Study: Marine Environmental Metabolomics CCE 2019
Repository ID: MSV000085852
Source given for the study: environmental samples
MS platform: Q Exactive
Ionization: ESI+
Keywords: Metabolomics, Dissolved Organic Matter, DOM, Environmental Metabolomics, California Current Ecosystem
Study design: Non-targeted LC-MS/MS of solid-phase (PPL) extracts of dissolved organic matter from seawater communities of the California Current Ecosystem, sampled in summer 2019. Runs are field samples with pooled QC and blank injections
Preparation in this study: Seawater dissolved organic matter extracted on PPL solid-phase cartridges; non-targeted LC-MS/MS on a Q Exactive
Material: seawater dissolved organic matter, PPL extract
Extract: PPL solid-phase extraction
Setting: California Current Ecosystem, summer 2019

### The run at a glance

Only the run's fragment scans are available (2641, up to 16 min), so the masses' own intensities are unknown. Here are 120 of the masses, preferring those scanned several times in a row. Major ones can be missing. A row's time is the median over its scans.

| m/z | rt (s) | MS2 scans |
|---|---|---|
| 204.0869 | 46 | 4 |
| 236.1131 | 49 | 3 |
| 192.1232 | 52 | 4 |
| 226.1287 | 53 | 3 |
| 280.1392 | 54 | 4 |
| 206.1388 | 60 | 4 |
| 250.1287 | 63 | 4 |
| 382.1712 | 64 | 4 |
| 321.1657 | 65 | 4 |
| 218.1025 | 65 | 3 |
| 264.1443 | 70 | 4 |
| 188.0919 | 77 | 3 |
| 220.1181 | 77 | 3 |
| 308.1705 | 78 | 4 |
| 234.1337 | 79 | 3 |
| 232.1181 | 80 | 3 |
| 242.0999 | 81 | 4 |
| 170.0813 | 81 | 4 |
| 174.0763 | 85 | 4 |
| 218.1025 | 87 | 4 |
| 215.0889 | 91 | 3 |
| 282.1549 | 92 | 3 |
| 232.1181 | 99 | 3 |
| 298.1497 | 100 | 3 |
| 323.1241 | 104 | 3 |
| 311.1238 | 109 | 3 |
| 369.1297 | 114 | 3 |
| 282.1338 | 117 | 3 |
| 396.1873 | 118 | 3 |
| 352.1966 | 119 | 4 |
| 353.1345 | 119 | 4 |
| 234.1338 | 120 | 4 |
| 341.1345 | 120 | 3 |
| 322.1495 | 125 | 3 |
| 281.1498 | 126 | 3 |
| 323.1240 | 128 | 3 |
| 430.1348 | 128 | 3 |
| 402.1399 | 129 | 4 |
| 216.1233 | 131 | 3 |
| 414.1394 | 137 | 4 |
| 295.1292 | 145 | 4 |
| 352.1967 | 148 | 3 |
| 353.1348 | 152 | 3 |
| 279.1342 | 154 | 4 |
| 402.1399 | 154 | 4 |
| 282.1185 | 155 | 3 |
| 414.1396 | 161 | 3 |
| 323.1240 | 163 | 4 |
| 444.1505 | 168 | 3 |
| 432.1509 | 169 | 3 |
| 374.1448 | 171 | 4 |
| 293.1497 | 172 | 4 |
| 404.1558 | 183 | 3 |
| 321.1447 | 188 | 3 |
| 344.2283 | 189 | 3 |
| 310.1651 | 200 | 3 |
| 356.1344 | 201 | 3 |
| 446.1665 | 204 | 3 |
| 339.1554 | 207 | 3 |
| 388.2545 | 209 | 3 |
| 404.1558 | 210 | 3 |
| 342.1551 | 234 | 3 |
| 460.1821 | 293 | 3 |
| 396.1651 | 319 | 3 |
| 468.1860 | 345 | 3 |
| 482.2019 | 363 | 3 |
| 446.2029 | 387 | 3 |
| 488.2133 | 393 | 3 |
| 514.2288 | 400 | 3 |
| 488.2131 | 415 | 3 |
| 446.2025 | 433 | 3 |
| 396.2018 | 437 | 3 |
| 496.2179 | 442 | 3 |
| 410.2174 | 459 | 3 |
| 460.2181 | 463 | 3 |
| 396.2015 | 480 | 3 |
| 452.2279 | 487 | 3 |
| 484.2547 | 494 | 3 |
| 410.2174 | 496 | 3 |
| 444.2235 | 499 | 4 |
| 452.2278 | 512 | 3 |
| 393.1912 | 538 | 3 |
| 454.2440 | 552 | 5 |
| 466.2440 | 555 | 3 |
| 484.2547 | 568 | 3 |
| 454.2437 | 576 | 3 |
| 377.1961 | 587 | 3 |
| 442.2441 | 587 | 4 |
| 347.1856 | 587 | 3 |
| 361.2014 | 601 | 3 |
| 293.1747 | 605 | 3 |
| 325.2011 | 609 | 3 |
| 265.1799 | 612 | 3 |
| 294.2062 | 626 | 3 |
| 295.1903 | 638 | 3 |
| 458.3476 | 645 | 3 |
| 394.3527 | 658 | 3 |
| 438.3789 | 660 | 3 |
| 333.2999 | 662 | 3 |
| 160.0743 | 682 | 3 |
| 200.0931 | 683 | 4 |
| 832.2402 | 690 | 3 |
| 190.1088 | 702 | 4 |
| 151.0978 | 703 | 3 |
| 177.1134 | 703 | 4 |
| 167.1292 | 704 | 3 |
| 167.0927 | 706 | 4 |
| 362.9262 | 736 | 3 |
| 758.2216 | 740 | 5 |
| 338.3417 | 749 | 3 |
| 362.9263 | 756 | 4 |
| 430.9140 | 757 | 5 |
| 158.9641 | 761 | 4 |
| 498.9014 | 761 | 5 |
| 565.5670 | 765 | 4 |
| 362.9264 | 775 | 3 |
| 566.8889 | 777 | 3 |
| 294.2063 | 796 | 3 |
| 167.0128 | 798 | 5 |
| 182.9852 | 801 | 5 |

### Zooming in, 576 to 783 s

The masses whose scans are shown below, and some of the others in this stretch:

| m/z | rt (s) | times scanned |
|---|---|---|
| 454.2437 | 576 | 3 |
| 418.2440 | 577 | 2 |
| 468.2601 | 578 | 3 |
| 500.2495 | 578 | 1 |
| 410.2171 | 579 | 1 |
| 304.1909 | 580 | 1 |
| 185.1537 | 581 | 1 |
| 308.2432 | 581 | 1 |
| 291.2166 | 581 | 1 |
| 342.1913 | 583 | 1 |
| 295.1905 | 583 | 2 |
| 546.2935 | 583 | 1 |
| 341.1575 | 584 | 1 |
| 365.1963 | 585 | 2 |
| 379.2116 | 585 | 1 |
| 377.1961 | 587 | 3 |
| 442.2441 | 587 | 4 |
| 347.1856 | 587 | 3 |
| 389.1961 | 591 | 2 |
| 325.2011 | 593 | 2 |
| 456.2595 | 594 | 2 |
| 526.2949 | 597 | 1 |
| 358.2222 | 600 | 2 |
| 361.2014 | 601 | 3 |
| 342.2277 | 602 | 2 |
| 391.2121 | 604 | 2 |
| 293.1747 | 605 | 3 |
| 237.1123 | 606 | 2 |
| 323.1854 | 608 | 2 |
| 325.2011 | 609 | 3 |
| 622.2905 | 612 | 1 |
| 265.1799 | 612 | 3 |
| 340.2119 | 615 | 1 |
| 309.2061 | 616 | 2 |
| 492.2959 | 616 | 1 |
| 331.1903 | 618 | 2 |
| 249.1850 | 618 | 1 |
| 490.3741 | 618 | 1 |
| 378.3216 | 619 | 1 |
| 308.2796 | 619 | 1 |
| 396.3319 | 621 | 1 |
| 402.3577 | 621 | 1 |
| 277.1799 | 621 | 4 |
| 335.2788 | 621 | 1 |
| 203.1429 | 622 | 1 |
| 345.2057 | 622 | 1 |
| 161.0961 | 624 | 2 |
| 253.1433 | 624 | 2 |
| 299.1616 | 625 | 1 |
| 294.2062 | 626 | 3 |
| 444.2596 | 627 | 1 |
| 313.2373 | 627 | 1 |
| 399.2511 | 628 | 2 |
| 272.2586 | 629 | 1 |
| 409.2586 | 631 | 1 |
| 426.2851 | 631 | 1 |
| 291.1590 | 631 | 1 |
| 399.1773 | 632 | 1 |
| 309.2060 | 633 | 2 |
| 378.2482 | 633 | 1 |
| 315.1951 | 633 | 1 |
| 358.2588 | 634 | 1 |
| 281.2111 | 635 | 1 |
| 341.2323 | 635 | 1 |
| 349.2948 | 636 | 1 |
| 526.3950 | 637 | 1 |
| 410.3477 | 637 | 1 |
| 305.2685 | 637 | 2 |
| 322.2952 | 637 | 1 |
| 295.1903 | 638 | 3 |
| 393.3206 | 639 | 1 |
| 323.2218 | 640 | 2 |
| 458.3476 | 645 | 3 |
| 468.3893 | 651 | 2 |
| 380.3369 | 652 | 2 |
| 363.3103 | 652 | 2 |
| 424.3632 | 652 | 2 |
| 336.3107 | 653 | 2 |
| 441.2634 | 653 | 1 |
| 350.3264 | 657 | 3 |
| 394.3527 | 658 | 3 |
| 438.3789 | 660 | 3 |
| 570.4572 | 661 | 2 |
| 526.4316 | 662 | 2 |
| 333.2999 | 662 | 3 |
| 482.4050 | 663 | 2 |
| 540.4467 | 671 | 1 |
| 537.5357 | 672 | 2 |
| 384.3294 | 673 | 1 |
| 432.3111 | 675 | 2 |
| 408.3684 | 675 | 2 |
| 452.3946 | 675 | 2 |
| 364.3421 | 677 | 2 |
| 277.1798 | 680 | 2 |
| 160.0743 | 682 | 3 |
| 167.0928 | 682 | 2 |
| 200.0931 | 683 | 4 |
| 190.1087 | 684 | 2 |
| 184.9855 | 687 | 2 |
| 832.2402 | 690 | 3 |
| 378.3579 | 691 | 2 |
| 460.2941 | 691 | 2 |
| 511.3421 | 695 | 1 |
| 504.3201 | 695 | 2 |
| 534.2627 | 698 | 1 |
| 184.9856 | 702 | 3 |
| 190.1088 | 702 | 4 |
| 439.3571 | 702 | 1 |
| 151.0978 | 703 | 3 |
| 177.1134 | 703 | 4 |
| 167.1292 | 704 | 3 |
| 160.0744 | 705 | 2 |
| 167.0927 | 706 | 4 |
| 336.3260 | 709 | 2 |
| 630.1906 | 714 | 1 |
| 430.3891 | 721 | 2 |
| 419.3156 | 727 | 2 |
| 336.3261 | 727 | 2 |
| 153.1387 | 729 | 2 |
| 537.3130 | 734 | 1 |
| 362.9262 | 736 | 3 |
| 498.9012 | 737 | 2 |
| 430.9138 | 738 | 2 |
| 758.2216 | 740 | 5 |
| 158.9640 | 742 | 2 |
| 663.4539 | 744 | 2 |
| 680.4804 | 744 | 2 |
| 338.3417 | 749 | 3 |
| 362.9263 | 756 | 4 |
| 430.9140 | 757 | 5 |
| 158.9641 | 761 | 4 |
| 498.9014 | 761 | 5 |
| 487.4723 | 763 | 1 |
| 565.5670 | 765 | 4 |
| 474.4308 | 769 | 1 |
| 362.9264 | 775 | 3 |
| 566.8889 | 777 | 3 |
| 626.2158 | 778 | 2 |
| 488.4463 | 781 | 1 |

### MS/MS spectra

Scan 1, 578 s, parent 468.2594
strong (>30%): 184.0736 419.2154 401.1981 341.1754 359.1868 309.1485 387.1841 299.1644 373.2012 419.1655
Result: No confident formula. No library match.

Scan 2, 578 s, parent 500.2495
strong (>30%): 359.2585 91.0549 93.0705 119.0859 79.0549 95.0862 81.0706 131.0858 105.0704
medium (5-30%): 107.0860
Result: Ion formula probably C24H38NO10+. (p = 0.53).
Annotated peaks:
  79.0549 = C6H7+
  81.0706 = C6H9+
  91.0549 = C7H7+
  93.0705 = C7H9+
  95.0862 = C7H11+
  105.0704 = C8H9+
  107.0860 = C8H11+
  119.0859 = C9H11+
  131.0858 = C10H11+
  359.2585 = C23H35O3+

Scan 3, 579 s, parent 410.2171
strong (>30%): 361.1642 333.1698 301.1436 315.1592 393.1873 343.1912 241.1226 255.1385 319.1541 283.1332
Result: Ion C21H32NO7+, likely [M+NH4]+ of C21H28O7; structure open. (p = 0.96).
Annotated peaks:
  283.1332 = C18H19O3+
  301.1436 = C18H21O4+
  333.1698 = C19H25O5+ (loss of C2H7NO2)

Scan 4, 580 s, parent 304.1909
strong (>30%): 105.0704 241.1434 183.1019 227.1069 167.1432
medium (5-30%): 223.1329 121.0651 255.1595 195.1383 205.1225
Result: Ion C18H26NO3+, likely [M+NH4]+ of C18H22O3; structure open. (p = 0.90).
Annotated peaks:
  105.0704 = C8H9+
  121.0651 = C8H9O+
  167.1432 = C11H19O+
  183.1019 = C10H15O3+
  195.1383 = C12H19O2+
  205.1225 = C13H17O2+ (loss of C5H9NO)
  223.1329 = C13H19O3+ (loss of C5H7N)
  227.1069 = C15H15O2+

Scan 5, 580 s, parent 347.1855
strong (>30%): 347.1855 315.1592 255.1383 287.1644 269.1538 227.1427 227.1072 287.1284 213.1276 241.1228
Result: Ion formula C20H27O5+; adduct and structure open. (p = 1.00).
Annotated peaks:
  213.1276 = C15H17O+
  227.1072 = C15H15O2+
  241.1228 = C16H17O2+
  255.1383 = C17H19O2+ (loss of C3H8O3)
  269.1538 = C18H21O2+ (loss of C2H6O3)
  287.1284 = C17H19O4+ (loss of C3H8O)
  287.1644 = C18H23O3+ (loss of C2H4O2)
  347.1855 = C20H27O5+ (precursor)

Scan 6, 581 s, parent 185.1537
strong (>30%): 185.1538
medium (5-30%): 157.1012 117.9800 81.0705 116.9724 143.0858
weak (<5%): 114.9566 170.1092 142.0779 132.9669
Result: Ion C11H21O2+, likely [M+H]+ of C11H20O2; structure open.

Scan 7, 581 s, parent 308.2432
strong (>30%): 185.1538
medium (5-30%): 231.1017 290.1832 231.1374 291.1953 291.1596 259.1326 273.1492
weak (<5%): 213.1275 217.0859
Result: Ion formula C15H34NO5+; adduct and structure open. Another ion of the same compound would help confirm this. Much of the strong signal is not assigned to this ion.

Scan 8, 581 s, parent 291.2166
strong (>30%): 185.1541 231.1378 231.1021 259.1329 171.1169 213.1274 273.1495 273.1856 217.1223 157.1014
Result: Ion formula probably C15H31O5+. The call may need more than this one scan. Much of the strong signal is not assigned to this ion.

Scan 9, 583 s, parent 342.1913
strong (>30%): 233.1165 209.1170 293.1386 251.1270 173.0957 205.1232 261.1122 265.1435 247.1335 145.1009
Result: Ion formula probably C17H28NO6+. (p = 0.89).
Annotated peaks:
  145.1009 = C11H13+
  205.1232 = C13H17O2+
  209.1170 = C12H17O3+
  247.1335 = C15H19O3+
  261.1122 = C15H17O4+
  265.1435 = C15H21O4+ (loss of C2H7NO2)
  293.1386 = C16H21O5+

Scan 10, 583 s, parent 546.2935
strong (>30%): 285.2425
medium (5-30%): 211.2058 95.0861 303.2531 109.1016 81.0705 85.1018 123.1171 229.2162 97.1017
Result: A weak lead: SQMG 14:0, C23H44O11S, [M+NH4]+. (p = 0.67).
Annotated peaks:
  81.0705 = C6H9+
  85.1018 = C6H13+
  95.0861 = C7H11+
  97.1017 = C7H13+
  109.1016 = C8H13+
  123.1171 = C9H15+
  211.2058 = C14H27O+
  229.2162 = C14H29O2+
  285.2425 = C17H33O3+

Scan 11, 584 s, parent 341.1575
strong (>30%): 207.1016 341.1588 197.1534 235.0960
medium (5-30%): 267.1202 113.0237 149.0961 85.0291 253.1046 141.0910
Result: Ion formula probably C15H26NaO7+. Another ion of the same compound would help confirm this. (p = 0.70).
Annotated peaks:
  85.0291 = C4H5O2+
  113.0237 = C5H5O3+
  141.0910 = C8H13O2+
  149.0961 = C10H13O+
  197.1534 = C12H21O2+
  207.1016 = C12H15O3+
  341.1588 = C15H26NaO7+ (precursor)

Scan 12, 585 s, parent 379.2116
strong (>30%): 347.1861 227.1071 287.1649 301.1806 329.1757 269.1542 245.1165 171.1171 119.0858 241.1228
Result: Ion C21H31O6+, likely [M+H]+ of C21H30O6; structure open. (p = 0.85).
Annotated peaks:
  119.0858 = C9H11+
  171.1171 = C13H15+
  269.1542 = C18H21O2+
  287.1649 = C18H23O3+ (loss of C3H8O3)
  301.1806 = C19H25O3+ (loss of C2H6O3)
  329.1757 = C20H25O4+
  347.1861 = C20H27O5+ (loss of CH4O)

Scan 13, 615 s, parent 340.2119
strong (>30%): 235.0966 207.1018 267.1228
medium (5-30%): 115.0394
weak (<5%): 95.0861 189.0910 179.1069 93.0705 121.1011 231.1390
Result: Ion formula probably C18H30NO5+. (p = 0.51).
Annotated peaks:
  95.0861 = C7H11+
  115.0394 = C5H7O3+
  207.1018 = C12H15O3+
  267.1228 = C14H19O5+ (loss of C4H11N)

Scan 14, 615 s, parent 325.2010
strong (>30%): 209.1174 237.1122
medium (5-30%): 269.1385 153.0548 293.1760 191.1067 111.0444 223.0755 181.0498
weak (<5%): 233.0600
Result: Ion C18H29O5+, likely [M+H]+ of C18H28O5; structure open. (p = 0.82).
Annotated peaks:
  111.0444 = C6H7O2+
  153.0548 = C8H9O3+
  181.0498 = C9H9O4+
  191.1067 = C12H15O2+
  209.1174 = C12H17O3+
  237.1122 = C13H17O4+ (loss of C5H12O)
  269.1385 = C14H21O5+ (loss of C4H8)
  293.1760 = C17H25O4+ (loss of CH4O)

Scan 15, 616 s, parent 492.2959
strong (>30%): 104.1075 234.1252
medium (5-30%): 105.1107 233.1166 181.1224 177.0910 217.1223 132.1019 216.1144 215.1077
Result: Ion formula probably C27H42NO7+. (p = 0.52).
Annotated peaks:
  177.0910 = C11H13O2+
  181.1224 = C11H17O2+
  215.1077 = C14H15O2+
  216.1144 = C14H16O2+•
  217.1223 = C14H17O2+
  234.1252 = C14H18O3+•

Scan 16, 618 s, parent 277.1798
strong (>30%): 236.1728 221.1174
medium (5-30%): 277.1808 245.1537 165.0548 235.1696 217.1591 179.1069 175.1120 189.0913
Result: Ion formula C17H25O3+; adduct and structure open. (p = 0.99).
Annotated peaks:
  165.0548 = C9H9O3+
  175.1120 = C12H15O+
  179.1069 = C11H15O2+ (loss of C6H10O)
  189.0913 = C12H13O2+ (loss of C5H12O)
  217.1591 = C15H21O+ (loss of C2H4O2)
  221.1174 = C13H17O3+ (loss of C4H8)
  235.1696 = C15H23O2+ (loss of C2H2O)
  245.1537 = C16H21O2+ (loss of CH4O)
  277.1808 = C17H25O3+ (precursor)
Structure candidates for C17H24O3 [M+H]+, most likely first:
  7% CCCCC1=C(OC)C(=O)C(C)=C(CC=C(C)C)C1=O
  4% CC(C)(C)C1=CC(=CCC(=O)O)C=C(C(C)(C)C)C1=O
  3% CC(C)=CCC1=C(O)C(=O)C(C)(CC=C(C)C)CC1=O
  86% something else

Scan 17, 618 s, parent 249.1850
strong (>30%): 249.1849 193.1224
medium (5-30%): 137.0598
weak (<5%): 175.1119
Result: [M+H]+ of C16H24O2, probably 3',5'-Bis(tert-butyl)-4'-hydroxyacetophenone, CC(=O)c1cc(C(C)(C)C)c(O)c(C(C)(C)C)c1. (p = 0.86).
Annotated peaks:
  137.0598 = C8H9O2+
  193.1224 = C12H17O2+ (*c1cc(C(C)=O)cc(C(C)(C)C)c1O)
  249.1849 = C16H25O2+ (precursor)
Structure candidates for C16H24O2 [M+H]+, most likely first:
  86% 3',5'-Bis(tert-butyl)-4'-hydroxyacetophenone, CC(=O)c1cc(C(C)(C)C)c(O)c(C(C)(C)C)c1
  4% 1-(3,5-dibutyl-4-hydroxyphenyl)ethanone, CCCCc1cc(C(C)=O)cc(CCCC)c1O
  10% something else

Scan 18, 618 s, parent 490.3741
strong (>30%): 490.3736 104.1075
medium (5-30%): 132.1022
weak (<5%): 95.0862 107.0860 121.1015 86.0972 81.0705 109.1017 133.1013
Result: [M+H]+ of C26H51NO7; a weak lead is LDGCC 16:0, CCCCCCCCCCCCCCCC(=O)OCC(O)COC(OCC[N+](C)(C)C)C(=O)[O-] or something close to it. (p = 0.69).
Annotated peaks:
  95.0862 = C7H11+
  104.1075 = C5H14NO+
  132.1022 = C6H14NO2+
  490.3736 = C26H52NO7+ (precursor)

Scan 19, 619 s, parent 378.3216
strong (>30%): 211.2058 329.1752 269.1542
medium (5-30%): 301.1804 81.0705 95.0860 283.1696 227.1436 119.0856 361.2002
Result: Ion formula probably C20H44NO5+. This scan alone may not settle the call. Much of the strong signal is not assigned to this ion.

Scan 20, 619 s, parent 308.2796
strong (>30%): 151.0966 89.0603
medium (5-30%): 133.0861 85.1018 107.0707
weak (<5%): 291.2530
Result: [M+NH4]+ of C16H34O4; a weak lead is 2-[2-(2-decoxyethoxy)ethoxy]ethanol, CCCCCCCCCCOCCOCCOCCO or something close to it. (p = 0.56). Class: Organooxygen compounds.
Annotated peaks:
  85.1018 = C6H13+
  107.0707 = C4H11O3+
  151.0966 = C6H15O4+

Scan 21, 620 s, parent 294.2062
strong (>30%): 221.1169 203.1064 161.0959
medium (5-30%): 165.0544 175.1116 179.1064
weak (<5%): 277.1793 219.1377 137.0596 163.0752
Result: Ion formula C17H28NO3+; adduct and structure open. This scan alone may not settle the call.

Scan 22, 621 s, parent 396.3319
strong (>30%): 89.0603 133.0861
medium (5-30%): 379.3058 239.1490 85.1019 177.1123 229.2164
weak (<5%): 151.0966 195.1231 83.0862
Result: [M+NH4]+ of C20H42O6; a weak lead is 2-[2-[2-[2-(2-decoxyethoxy)ethoxy]ethoxy]ethoxy]ethanol, CCCCCCCCCCOCCOCCOCCOCCOCCO or something close to it. (p = 0.51).
Annotated peaks:
  85.1019 = C6H13+
  89.0603 = C4H9O2+
  133.0861 = C6H13O3+
  151.0966 = C6H15O4+
  177.1123 = C8H17O4+
  239.1490 = C10H23O6+
  379.3058 = C20H43O6+ (loss of NH3)

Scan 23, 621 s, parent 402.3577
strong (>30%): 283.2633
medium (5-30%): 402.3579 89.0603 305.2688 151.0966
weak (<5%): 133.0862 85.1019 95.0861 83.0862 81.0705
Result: Ion formula probably C23H48NO4+. (p = 0.74).
Annotated peaks:
  151.0966 = C6H15O4+
  283.2633 = C18H35O2+
  305.2688 = C17H37O4+ (loss of C6H11N)
  402.3579 = C23H48NO4+ (precursor)

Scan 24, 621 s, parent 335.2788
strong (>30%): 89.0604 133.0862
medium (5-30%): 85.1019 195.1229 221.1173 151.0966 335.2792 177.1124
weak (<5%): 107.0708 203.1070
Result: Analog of Tetraethyleneglycol monobutyl ether (CCCCOCCOCCOCCOCCO); mass difference +84.0939, +C6H12. That gives C18H38O5 ([M+H]+). The link is tentative.
Annotated peaks:
  107.0708 = C4H11O3+
  151.0966 = C6H15O4+
  195.1229 = C8H19O5+
  335.2792 = C18H39O5+ (precursor)

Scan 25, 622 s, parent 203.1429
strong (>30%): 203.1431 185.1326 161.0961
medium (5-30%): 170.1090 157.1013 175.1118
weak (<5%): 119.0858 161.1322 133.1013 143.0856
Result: Ion C14H19O+, likely [M+H]+ of C14H18O; structure open. (p = 0.72).
Annotated peaks:
  119.0858 = C9H11+ (loss of C5H8O)
  133.1013 = C10H13+ (loss of C4H6O)
  143.0856 = C11H11+ (loss of C3H8O)
  157.1013 = C12H13+ (loss of C2H6O)
  161.0961 = C11H13O+ (loss of C3H6)
  161.1322 = C12H17+ (loss of C2H2O)
  170.1090 = C13H14+•
  175.1118 = C12H15O+ (loss of C2H4)
  185.1326 = C14H17+ (loss of H2O)
  203.1431 = C14H19O+ (precursor)

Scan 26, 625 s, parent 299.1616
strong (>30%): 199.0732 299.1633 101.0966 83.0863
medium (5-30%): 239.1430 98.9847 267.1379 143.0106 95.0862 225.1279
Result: [M+H]+ of C12H27O6P; probably Bis(2-butoxyethyl) hydrogen phosphate, CCCCOCCOP(=O)(O)OCCOCCCC or a near isomer. (p = 0.81).
Annotated peaks:
  83.0863 = C6H11+
  95.0862 = C7H11+
  98.9847 = H4O4P+
  101.0966 = C6H13O+
  143.0106 = C2H8O5P+
  199.0732 = C6H16O5P+
  299.1633 = C12H28O6P+ (precursor)
Structure candidates for C12H27O6P [M+H]+, most likely first:
  30% Bis(2-butoxyethyl) hydrogen phosphate, CCCCOCCOP(=O)(O)OCCOCCCC
  70% something else

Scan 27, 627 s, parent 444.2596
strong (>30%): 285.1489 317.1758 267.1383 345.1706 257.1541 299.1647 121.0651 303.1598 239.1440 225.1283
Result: Ion formula C22H38NO8+; adduct and structure open. (p = 0.99).
Annotated peaks:
  121.0651 = C8H9O+
  225.1283 = C16H17O+
  239.1440 = C17H19O+
  299.1647 = C19H23O3+
  317.1758 = C19H25O4+
  345.1706 = C20H25O5+

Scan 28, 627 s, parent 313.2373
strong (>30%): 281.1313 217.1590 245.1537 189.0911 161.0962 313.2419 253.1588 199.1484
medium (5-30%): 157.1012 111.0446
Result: Ion formula C18H33O4+; adduct and structure open. This scan alone may not settle the call. (p = 0.98).
Annotated peaks:
  111.0446 = C6H7O2+
  157.1012 = C12H13+
  161.0962 = C11H13O+
  199.1484 = C15H19+
  217.1590 = C15H21O+
  313.2419 = C18H33O4+ (precursor)

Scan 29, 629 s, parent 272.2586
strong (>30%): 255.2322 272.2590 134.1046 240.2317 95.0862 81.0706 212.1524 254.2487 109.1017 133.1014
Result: [M+H]+ of C16H33NO2; probably Myristoyl Ethanolamide, CCCCCCCCCCCCCC(=O)NCCO or a near isomer. (p = 0.71).
Annotated peaks:
  81.0706 = C6H9+
  95.0862 = C7H11+
  109.1017 = C8H13+
  133.1014 = C10H13+
  254.2487 = C16H32NO+ (loss of H2O)
  255.2322 = C16H31O2+ (loss of NH3)
  272.2590 = C16H34NO2+ (precursor)

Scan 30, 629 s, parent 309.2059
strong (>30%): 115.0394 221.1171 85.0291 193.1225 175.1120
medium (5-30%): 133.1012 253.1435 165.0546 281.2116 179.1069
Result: Ion C18H29O4+, likely [M+H]+ of C18H28O4; structure open. (p = 0.86).
Annotated peaks:
  85.0291 = C4H5O2+
  115.0394 = C5H7O3+
  133.1012 = C10H13+
  165.0546 = C9H9O3+
  175.1120 = C12H15O+
  179.1069 = C11H15O2+
  193.1225 = C12H17O2+
  221.1171 = C13H17O3+ (loss of C5H12O)
  253.1435 = C14H21O4+ (loss of C4H8)
  281.2116 = C17H29O3+ (loss of CO)

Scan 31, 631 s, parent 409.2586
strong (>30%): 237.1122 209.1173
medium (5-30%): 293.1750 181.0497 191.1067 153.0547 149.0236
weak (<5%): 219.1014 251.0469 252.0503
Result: Ion C23H37O6+, likely [M+H]+ of C23H36O6; structure open. (p = 0.83).
Annotated peaks:
  149.0236 = C8H5O3+
  153.0547 = C8H9O3+
  181.0497 = C9H9O4+
  191.1067 = C12H15O2+
  209.1173 = C12H17O3+
  237.1122 = C13H17O4+
  293.1750 = C17H25O4+

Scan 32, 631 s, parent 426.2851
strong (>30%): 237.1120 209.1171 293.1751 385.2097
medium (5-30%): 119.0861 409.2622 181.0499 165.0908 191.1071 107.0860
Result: Appears at about the same time as scan 31, and together they fit one molecule, C23H36O6, as [M+H]+ there and [M+NH4]+ here. The ion is then C23H40NO6+.

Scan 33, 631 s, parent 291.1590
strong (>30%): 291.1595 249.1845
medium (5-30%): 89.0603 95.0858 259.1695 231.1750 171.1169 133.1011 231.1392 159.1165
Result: Ion C17H23O4+, likely [M+H]+ of C17H22O4; structure open. (p = 0.92).
Annotated peaks:
  95.0858 = C7H11+
  133.1011 = C10H13+
  159.1165 = C12H15+
  171.1169 = C13H15+
  231.1392 = C15H19O2+ (loss of C2H4O2)
  291.1595 = C17H23O4+ (precursor)

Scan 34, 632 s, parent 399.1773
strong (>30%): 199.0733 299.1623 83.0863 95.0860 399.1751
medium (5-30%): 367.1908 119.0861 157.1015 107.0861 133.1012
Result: Ion formula probably C21H28NaO6+. (p = 0.58).
Annotated peaks:
  83.0863 = C6H11+
  95.0860 = C7H11+
  107.0861 = C8H11+
  119.0861 = C9H11+
  133.1012 = C10H13+
  157.1015 = C12H13+
  199.0733 = C11H12NaO2+
  299.1623 = C17H24NaO3+
  399.1751 = C21H28NaO6+ (precursor)

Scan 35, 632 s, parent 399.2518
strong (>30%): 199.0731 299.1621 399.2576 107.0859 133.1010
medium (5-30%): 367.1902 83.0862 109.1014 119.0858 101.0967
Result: [M+H]+ of C18H39O7P, probably Tri(butoxyethyl)phosphate, CCCCOCCOP(=O)(OCCOCCCC)OCCOCCCC. This scan alone may not settle the call. (p = 0.71).
Annotated peaks:
  83.0862 = C6H11+
  101.0967 = C6H13O+ (*CCOCCCC)
  107.0859 = C8H11+
  109.1014 = C8H13+
  119.0858 = C9H11+
  133.1010 = C10H13+
  199.0731 = C6H16O5P+
  299.1621 = C12H28O6P+ (*OP(=O)(OCCOCCCC)OCCOCCCC)
Structure candidates for C18H39O7P [M+H]+, most likely first:
  71% Tri(butoxyethyl)phosphate, CCCCOCCOP(=O)(OCCOCCCC)OCCOCCCC
  8% tris(6-hydroxyhexyl) phosphate, O=P(OCCCCCCO)(OCCCCCCO)OCCCCCCO
  3% tris[2-(2-methylpropoxy)ethyl] phosphate, CC(C)COCCOP(=O)(OCCOCC(C)C)OCCOCC(C)C
  18% something else

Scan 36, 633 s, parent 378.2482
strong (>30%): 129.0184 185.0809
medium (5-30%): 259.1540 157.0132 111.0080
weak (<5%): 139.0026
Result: Putatively Tributyl citrate (C18H32O7, [M+NH4]+): CCCCOC(=O)CC(O)(CC(=O)OCCCC)C(=O)OCCCC.
Annotated peaks:
  111.0080 = C5H3O3+
  129.0184 = C5H5O4+
  157.0132 = C6H5O5+
  185.0809 = C9H13O4+

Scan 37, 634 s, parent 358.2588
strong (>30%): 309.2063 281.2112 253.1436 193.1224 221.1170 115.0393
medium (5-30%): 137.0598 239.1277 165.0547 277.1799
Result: Ion C19H36NO5+, likely [M+NH4]+ of C19H32O5; structure open. (p = 0.85).
Annotated peaks:
  115.0393 = C5H7O3+
  137.0598 = C8H9O2+
  165.0547 = C9H9O3+
  193.1224 = C12H17O2+
  277.1799 = C17H25O3+
  281.2112 = C17H29O3+ (loss of C2H7NO2)
  309.2063 = C18H29O4+

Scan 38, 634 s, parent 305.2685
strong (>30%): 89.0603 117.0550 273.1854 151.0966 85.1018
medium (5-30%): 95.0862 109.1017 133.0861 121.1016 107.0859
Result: [M+H]+ of C17H36O4; a weak lead is 2-[2-(2-undecoxyethoxy)ethoxy]ethanol, CCCCCCCCCCCOCCOCCOCCO or something close to it. (p = 0.50).
Annotated peaks:
  85.1018 = C6H13+
  95.0862 = C7H11+
  107.0859 = C8H11+
  109.1017 = C8H13+
  117.0550 = C5H9O3+
  121.1016 = C9H13+
  151.0966 = C6H15O4+
Structure candidates for C17H36O4 [M+H]+, most likely first:
  23% 2-[2-(2-undecoxyethoxy)ethoxy]ethanol, CCCCCCCCCCCOCCOCCOCCO
  77% something else

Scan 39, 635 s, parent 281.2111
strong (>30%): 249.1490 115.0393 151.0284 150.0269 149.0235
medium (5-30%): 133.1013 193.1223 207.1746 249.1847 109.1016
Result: Ion formula probably C17H29O3+. (p = 0.75).
Annotated peaks:
  109.1016 = C8H13+
  115.0393 = C5H7O3+
  133.1013 = C10H13+
  193.1223 = C12H17O2+ (loss of C5H12O)
  207.1746 = C14H23O+ (loss of C3H6O2)

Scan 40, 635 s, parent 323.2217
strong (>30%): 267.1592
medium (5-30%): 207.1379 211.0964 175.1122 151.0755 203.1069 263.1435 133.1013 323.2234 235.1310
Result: Ion C19H31O4+, likely [M+H]+ of C19H30O4; structure open. (p = 0.86).
Annotated peaks:
  133.1013 = C10H13+
  151.0755 = C9H11O2+
  175.1122 = C12H15O+
  207.1379 = C13H19O2+
  211.0964 = C11H15O4+
  267.1592 = C15H23O4+ (loss of C4H8)
  323.2234 = C19H31O4+ (precursor)

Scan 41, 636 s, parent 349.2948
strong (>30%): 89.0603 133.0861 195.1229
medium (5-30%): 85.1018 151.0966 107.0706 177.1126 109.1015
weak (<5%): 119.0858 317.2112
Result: [M+H]+ of C19H40O5; a weak lead is 2-[2-[2-(2-undecoxyethoxy)ethoxy]ethoxy]ethanol, CCCCCCCCCCCOCCOCCOCCOCCO or something close to it. (p = 0.53). Class: Organooxygen compounds.
Annotated peaks:
  85.1018 = C6H13+
  107.0706 = C4H11O3+
  109.1015 = C8H13+
  119.0858 = C9H11+
  151.0966 = C6H15O4+
  195.1229 = C8H19O5+

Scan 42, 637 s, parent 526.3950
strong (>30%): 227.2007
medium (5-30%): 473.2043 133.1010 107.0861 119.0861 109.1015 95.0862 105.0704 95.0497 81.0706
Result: Ion C26H56NO9+, likely [M+NH4]+ of C26H52O9; structure open. This scan alone may not settle the call. (p = 0.93).
Annotated peaks:
  81.0706 = C6H9+
  95.0497 = C6H7O+
  95.0862 = C7H11+
  105.0704 = C8H9+
  107.0861 = C8H11+
  109.1015 = C8H13+
  119.0861 = C9H11+
  133.1010 = C10H13+
  227.2007 = C14H27O2+

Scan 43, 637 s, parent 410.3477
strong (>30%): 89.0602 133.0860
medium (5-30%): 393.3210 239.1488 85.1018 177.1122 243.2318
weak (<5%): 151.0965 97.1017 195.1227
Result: [M+NH4]+ of C21H44O6; a weak lead is 2-[2-[2-[2-(2-undecoxyethoxy)ethoxy]ethoxy]ethoxy]ethanol, CCCCCCCCCCCOCCOCCOCCOCCOCCO or something close to it. (p = 0.66). Class: Organooxygen compounds.
Annotated peaks:
  85.1018 = C6H13+
  151.0965 = C6H15O4+
  239.1488 = C10H23O6+

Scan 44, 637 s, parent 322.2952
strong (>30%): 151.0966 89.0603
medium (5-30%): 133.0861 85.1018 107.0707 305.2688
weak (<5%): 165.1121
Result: Elutes with scan 38, and the two masses fit one molecule, C17H36O4, as [M+H]+ there and [M+NH4]+ here. [M+NH4]+ of C17H36O4; a weak lead is 2-[2-(2-undecoxyethoxy)ethoxy]ethanol, CCCCCCCCCCCOCCOCCOCCO or something close to it. (p = 0.69).
Annotated peaks:
  85.1018 = C6H13+
  107.0707 = C4H11O3+
  151.0966 = C6H15O4+
  305.2688 = C17H37O4+ (loss of NH3)

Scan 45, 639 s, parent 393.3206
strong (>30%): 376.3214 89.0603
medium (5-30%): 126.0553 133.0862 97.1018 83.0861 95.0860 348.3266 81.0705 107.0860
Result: Comes out with scan 43, and together they fit one molecule, C21H44O6, as [M+NH4]+ there and [M+H]+ here. The ion is then C21H45O6+.

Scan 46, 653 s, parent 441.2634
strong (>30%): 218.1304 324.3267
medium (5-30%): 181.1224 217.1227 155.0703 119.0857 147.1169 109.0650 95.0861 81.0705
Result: Ion formula C27H37O5+; adduct and structure open. (p = 0.91).
Annotated peaks:
  81.0705 = C6H9+
  95.0861 = C7H11+
  109.0650 = C7H9O+
  119.0857 = C9H11+
  147.1169 = C11H15+
  155.0703 = C8H11O3+
  181.1224 = C11H17O2+
  217.1227 = C14H17O2+
  218.1304 = C14H18O2+•

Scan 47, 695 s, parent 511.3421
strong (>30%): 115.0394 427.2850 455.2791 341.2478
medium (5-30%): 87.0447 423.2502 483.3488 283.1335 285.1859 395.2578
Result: Ion formula C32H47O5+; adduct and structure open. (p = 0.93).
Annotated peaks:
  87.0447 = C4H7O2+
  115.0394 = C5H7O3+
  283.1335 = C18H19O3+
  285.1859 = C19H25O2+
  341.2478 = C23H33O2+
  427.2850 = C27H39O4+ (loss of C5H8O)
  483.3488 = C31H47O4+ (loss of CO)

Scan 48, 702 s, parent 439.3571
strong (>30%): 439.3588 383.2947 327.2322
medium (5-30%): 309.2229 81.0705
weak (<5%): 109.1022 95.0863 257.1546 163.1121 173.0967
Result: Ion formula C30H47O2+; adduct and structure open. (p = 0.99).
Annotated peaks:
  81.0705 = C6H9+
  95.0863 = C7H11+
  109.1022 = C8H13+
  163.1121 = C11H15O+
  257.1546 = C17H21O2+
  309.2229 = C22H29O+
  327.2322 = C22H31O2+
  383.2947 = C26H39O2+ (loss of C4H8)
  439.3588 = C30H47O2+ (precursor)
Structure candidates for C30H46O2 [M+H]+, most likely first:
  12% Cc1c(C(C)(C)C)cc(C(C)(C)C)c(O)c1-c1c(C)c(C(C)(C)C)cc(C(C)(C)C)c1O
  5% CC(C)(C)c1cc(CCc2cc(C(C)(C)C)c(O)c(C(C)(C)C)c2)cc(C(C)(C)C)c1O
  4% CCCCCc1cc(O)c(-c2c(O)cc(CCCCC)cc2C(C)(C)C)c(C(C)(C)C)c1
  79% something else

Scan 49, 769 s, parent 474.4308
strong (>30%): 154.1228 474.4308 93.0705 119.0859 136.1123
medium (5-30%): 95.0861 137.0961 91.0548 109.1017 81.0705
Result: Ion formula probably C31H56NO2+. (p = 0.82).
Annotated peaks:
  81.0705 = C6H9+
  91.0548 = C7H7+
  93.0705 = C7H9+
  95.0861 = C7H11+
  109.1017 = C8H13+
  119.0859 = C9H11+
  136.1123 = C9H14N+
  137.0961 = C9H13O+
  154.1228 = C9H16NO+
  474.4308 = C31H56NO2+ (precursor)

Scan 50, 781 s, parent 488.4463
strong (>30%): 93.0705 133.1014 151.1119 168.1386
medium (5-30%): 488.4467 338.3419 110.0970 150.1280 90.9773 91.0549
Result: Ion formula C32H58NO2+; adduct and structure open. (p = 0.93).
Annotated peaks:
  91.0549 = C7H7+
  93.0705 = C7H9+
  110.0970 = C7H12N+
  133.1014 = C10H13+
  150.1280 = C10H16N+
  151.1119 = C10H15O+
  168.1386 = C10H18NO+
  488.4467 = C32H58NO2+ (precursor)

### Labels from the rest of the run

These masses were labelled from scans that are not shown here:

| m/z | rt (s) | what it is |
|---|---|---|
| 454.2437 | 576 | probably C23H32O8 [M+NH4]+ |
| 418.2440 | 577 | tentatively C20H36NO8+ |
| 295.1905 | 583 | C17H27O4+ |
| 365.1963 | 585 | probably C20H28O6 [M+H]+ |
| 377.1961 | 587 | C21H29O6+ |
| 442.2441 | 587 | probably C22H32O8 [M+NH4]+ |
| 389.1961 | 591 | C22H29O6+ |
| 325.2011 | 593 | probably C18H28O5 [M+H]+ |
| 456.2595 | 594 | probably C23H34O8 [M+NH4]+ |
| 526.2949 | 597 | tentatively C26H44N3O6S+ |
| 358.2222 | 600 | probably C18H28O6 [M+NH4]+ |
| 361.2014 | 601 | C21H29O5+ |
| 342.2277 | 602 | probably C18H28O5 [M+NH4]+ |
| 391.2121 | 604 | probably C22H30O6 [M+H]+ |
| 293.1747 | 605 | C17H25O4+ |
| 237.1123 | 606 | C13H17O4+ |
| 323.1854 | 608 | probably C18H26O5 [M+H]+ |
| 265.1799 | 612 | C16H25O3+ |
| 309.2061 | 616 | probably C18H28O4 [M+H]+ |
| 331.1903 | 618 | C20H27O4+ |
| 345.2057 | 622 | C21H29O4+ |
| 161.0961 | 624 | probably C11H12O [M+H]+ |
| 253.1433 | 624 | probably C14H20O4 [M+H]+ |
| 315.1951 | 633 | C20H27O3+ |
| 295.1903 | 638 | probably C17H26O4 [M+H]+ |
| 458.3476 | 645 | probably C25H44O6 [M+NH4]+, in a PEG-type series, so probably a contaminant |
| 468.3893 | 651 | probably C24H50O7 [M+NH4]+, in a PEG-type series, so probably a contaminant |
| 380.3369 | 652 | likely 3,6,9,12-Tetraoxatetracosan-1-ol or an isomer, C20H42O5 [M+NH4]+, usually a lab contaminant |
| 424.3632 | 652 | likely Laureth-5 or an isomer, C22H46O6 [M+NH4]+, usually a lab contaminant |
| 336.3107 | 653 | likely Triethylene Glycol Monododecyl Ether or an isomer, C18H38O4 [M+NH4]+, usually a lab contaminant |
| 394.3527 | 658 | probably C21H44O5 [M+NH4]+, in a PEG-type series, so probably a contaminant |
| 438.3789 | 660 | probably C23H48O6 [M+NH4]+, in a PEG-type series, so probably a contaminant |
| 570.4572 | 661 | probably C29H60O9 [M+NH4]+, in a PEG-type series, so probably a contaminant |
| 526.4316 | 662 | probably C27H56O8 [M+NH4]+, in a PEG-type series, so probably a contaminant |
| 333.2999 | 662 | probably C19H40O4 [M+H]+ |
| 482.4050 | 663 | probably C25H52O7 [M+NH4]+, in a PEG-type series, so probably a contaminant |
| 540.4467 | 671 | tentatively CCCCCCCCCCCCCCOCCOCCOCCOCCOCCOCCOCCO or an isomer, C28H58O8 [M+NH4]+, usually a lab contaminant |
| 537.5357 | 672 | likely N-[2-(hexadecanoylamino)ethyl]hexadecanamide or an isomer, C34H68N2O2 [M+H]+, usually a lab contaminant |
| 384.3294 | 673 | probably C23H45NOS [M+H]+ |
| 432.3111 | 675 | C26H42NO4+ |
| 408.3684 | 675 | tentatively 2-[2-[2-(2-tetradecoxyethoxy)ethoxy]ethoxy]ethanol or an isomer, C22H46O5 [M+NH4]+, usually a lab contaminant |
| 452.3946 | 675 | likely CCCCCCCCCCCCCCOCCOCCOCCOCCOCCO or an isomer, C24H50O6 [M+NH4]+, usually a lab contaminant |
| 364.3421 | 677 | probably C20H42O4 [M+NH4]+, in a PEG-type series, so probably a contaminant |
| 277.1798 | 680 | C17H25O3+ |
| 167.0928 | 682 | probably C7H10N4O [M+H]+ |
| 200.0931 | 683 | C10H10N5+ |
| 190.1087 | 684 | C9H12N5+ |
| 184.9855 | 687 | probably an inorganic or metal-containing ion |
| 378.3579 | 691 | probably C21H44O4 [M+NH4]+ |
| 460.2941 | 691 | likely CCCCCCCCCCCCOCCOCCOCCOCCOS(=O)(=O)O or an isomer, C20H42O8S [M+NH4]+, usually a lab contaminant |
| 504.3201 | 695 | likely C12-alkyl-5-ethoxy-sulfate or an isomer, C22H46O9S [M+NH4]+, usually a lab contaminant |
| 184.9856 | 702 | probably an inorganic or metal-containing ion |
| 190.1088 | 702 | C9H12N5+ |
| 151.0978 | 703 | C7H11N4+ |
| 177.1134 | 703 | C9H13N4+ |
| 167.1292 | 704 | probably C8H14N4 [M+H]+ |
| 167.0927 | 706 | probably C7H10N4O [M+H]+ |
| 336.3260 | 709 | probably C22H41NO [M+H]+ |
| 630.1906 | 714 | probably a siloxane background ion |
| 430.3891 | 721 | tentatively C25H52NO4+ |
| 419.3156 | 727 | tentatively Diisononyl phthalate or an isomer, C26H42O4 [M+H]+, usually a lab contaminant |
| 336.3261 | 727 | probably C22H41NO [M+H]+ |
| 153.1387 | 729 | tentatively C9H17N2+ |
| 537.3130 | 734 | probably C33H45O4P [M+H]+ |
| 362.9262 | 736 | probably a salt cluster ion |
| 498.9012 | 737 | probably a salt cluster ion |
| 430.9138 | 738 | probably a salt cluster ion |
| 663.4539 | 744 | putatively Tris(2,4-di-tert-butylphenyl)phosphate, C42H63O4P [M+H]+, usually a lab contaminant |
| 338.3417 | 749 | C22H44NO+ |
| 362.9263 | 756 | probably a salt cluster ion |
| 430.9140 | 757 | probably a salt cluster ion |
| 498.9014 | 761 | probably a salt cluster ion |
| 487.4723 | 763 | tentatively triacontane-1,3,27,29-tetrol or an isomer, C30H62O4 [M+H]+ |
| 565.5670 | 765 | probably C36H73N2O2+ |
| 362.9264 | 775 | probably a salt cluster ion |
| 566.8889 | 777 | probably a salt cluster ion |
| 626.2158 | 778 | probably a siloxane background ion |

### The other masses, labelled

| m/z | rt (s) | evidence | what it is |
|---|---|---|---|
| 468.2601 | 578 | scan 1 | not assigned |
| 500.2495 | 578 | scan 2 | tentatively C24H38NO10+ |
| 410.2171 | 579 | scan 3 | probably C21H28O7 [M+NH4]+ |
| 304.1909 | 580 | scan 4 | probably C18H22O3 [M+NH4]+ |
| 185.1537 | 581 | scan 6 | probably C11H20O2 [M+H]+ |
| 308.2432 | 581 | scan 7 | probably C15H34NO5+ (the spectrum may be mixed) |
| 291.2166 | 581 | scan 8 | tentatively C15H31O5+ (the spectrum may be mixed) |
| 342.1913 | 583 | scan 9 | tentatively C17H28NO6+ |
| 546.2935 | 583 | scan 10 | tentatively SQMG 14:0, C23H44O11S [M+NH4]+ |
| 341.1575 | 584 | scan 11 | tentatively C15H26NaO7+ |
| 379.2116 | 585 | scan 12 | probably C21H30O6 [M+H]+ |
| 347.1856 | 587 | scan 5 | C20H27O5+ |
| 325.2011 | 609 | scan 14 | probably C18H28O5 [M+H]+ |
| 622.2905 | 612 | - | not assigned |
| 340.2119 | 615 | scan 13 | tentatively C18H30NO5+ |
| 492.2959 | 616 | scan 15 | tentatively C27H42NO7+ |
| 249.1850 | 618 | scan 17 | likely 3',5'-Bis(tert-butyl)-4'-hydroxyacetophenone, C16H24O2 [M+H]+, usually a lab contaminant |
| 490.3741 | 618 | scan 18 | tentatively LDGCC 16:0 or an isomer, C26H51NO7 [M+H]+ |
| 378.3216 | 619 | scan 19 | tentatively C20H44NO5+ (the spectrum may be mixed) |
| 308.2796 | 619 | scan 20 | tentatively 2-[2-(2-decoxyethoxy)ethoxy]ethanol or an isomer, C16H34O4 [M+NH4]+, usually a lab contaminant |
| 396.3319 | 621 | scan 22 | tentatively 2-[2-[2-[2-(2-decoxyethoxy)ethoxy]ethoxy]ethoxy]ethanol or an isomer, C20H42O6 [M+NH4]+, usually a lab contaminant |
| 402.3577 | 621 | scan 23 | tentatively C23H48NO4+ |
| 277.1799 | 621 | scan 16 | C17H25O3+ |
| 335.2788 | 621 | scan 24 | probably C18H38O5 [M+H]+ |
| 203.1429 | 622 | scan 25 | probably C14H18O [M+H]+ |
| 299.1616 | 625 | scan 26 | likely Bis(2-butoxyethyl) hydrogen phosphate or an isomer, C12H27O6P [M+H]+, usually a lab contaminant |
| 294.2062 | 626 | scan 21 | probably C17H28NO3+ |
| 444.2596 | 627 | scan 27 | C22H38NO8+ |
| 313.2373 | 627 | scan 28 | probably C18H33O4+ |
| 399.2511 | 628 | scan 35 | likely Tri(butoxyethyl)phosphate, C18H39O7P [M+H]+, usually a lab contaminant |
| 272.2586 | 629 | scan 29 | likely Myristoyl Ethanolamide or an isomer, C16H33NO2 [M+H]+ |
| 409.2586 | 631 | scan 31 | probably C23H36O6 [M+H]+ |
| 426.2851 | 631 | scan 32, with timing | probably [M+NH4]+ of the molecule that gives 409.2586 (C23H36O6) |
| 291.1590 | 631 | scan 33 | probably C17H22O4 [M+H]+ |
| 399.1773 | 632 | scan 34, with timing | tentatively C21H28NaO6+, though it may just be [M+K]+ of the molecule that gives 378.2482 (putatively Tributyl citrate), usually a lab contaminant |
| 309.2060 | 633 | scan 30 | probably C18H28O4 [M+H]+ |
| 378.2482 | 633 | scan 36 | putatively Tributyl citrate, C18H32O7 [M+NH4]+, usually a lab contaminant |
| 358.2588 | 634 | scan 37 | probably C19H32O5 [M+NH4]+ |
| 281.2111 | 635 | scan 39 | tentatively C17H29O3+ |
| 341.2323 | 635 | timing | probably [M+H]+ of the molecule that gives 358.2588 (C19H32O5) |
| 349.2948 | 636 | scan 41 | tentatively 2-[2-[2-(2-undecoxyethoxy)ethoxy]ethoxy]ethanol or an isomer, C19H40O5 [M+H]+, usually a lab contaminant |
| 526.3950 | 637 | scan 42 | probably C26H52O9 [M+NH4]+ |
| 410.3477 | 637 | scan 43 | tentatively 2-[2-[2-[2-(2-undecoxyethoxy)ethoxy]ethoxy]ethoxy]ethanol or an isomer, C21H44O6 [M+NH4]+, usually a lab contaminant |
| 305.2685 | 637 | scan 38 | tentatively 2-[2-(2-undecoxyethoxy)ethoxy]ethanol or an isomer, C17H36O4 [M+H]+, usually a lab contaminant |
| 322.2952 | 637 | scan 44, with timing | probably [M+NH4]+ of the molecule that gives 305.2685 (tentatively 2-[2-(2-undecoxyethoxy)ethoxy]ethanol or an isomer), usually a lab contaminant |
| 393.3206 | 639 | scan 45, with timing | probably [M+H]+ of the molecule that gives 410.3477 (C21H44O6), usually a lab contaminant |
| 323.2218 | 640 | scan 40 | probably C19H30O4 [M+H]+ |
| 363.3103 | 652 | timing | probably [M+H]+ of the molecule that gives 380.3369 (likely 3,6,9,12-Tetraoxatetracosan-1-ol or an isomer), usually a lab contaminant |
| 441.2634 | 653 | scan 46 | C27H37O5+ |
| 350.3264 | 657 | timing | probably [M+NH4]+ of the molecule that gives 333.2999 (C19H40O4) |
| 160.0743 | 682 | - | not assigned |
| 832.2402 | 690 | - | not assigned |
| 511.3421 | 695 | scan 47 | C32H47O5+ |
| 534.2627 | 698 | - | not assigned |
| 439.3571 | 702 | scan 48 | C30H47O2+ |
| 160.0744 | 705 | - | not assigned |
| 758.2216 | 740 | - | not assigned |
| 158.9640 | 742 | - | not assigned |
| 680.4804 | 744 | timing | probably [M+NH4]+ of the molecule that gives 663.4539 (putatively Tris(2,4-di-tert-butylphenyl)phosphate), usually a lab contaminant |
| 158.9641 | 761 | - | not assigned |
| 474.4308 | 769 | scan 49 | tentatively C31H56NO2+ |
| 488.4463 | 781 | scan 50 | C32H58NO2+ |

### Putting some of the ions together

- At 631 s, 2 masses probably come from one molecule, C23H36O6: 409.2586 [M+H]+ and 426.2851 [M+NH4]+.
- At 634 s, 2 masses probably come from one molecule, C19H32O5: 358.2588 [M+NH4]+ and 341.2323 [M+H]+.
- At 637 s, 2 masses probably come from one molecule, tentatively 2-[2-[2-[2-(2-undecoxyethoxy)ethoxy]ethoxy]ethoxy]ethanol or an isomer (C21H44O6), usually a lab contaminant: 410.3477 [M+NH4]+ and 393.3206 [M+H]+.
- At 637 s, 2 masses probably come from one molecule, tentatively 2-[2-(2-undecoxyethoxy)ethoxy]ethanol or an isomer (C17H36O4), usually a lab contaminant: 305.2685 [M+H]+ and 322.2952 [M+NH4]+.
- At 652 s, 2 masses probably come from one molecule, likely 3,6,9,12-Tetraoxatetracosan-1-ol or an isomer (C20H42O5), usually a lab contaminant: 380.3369 [M+NH4]+ and 363.3103 [M+H]+.
- At 662 s, 2 masses probably come from one molecule, C19H40O4: 333.2999 [M+H]+ and 350.3264 [M+NH4]+.
- At 744 s, 2 masses probably come from one molecule, putatively Tris(2,4-di-tert-butylphenyl)phosphate (C42H63O4P), usually a lab contaminant: 663.4539 [M+H]+ and 680.4804 [M+NH4]+.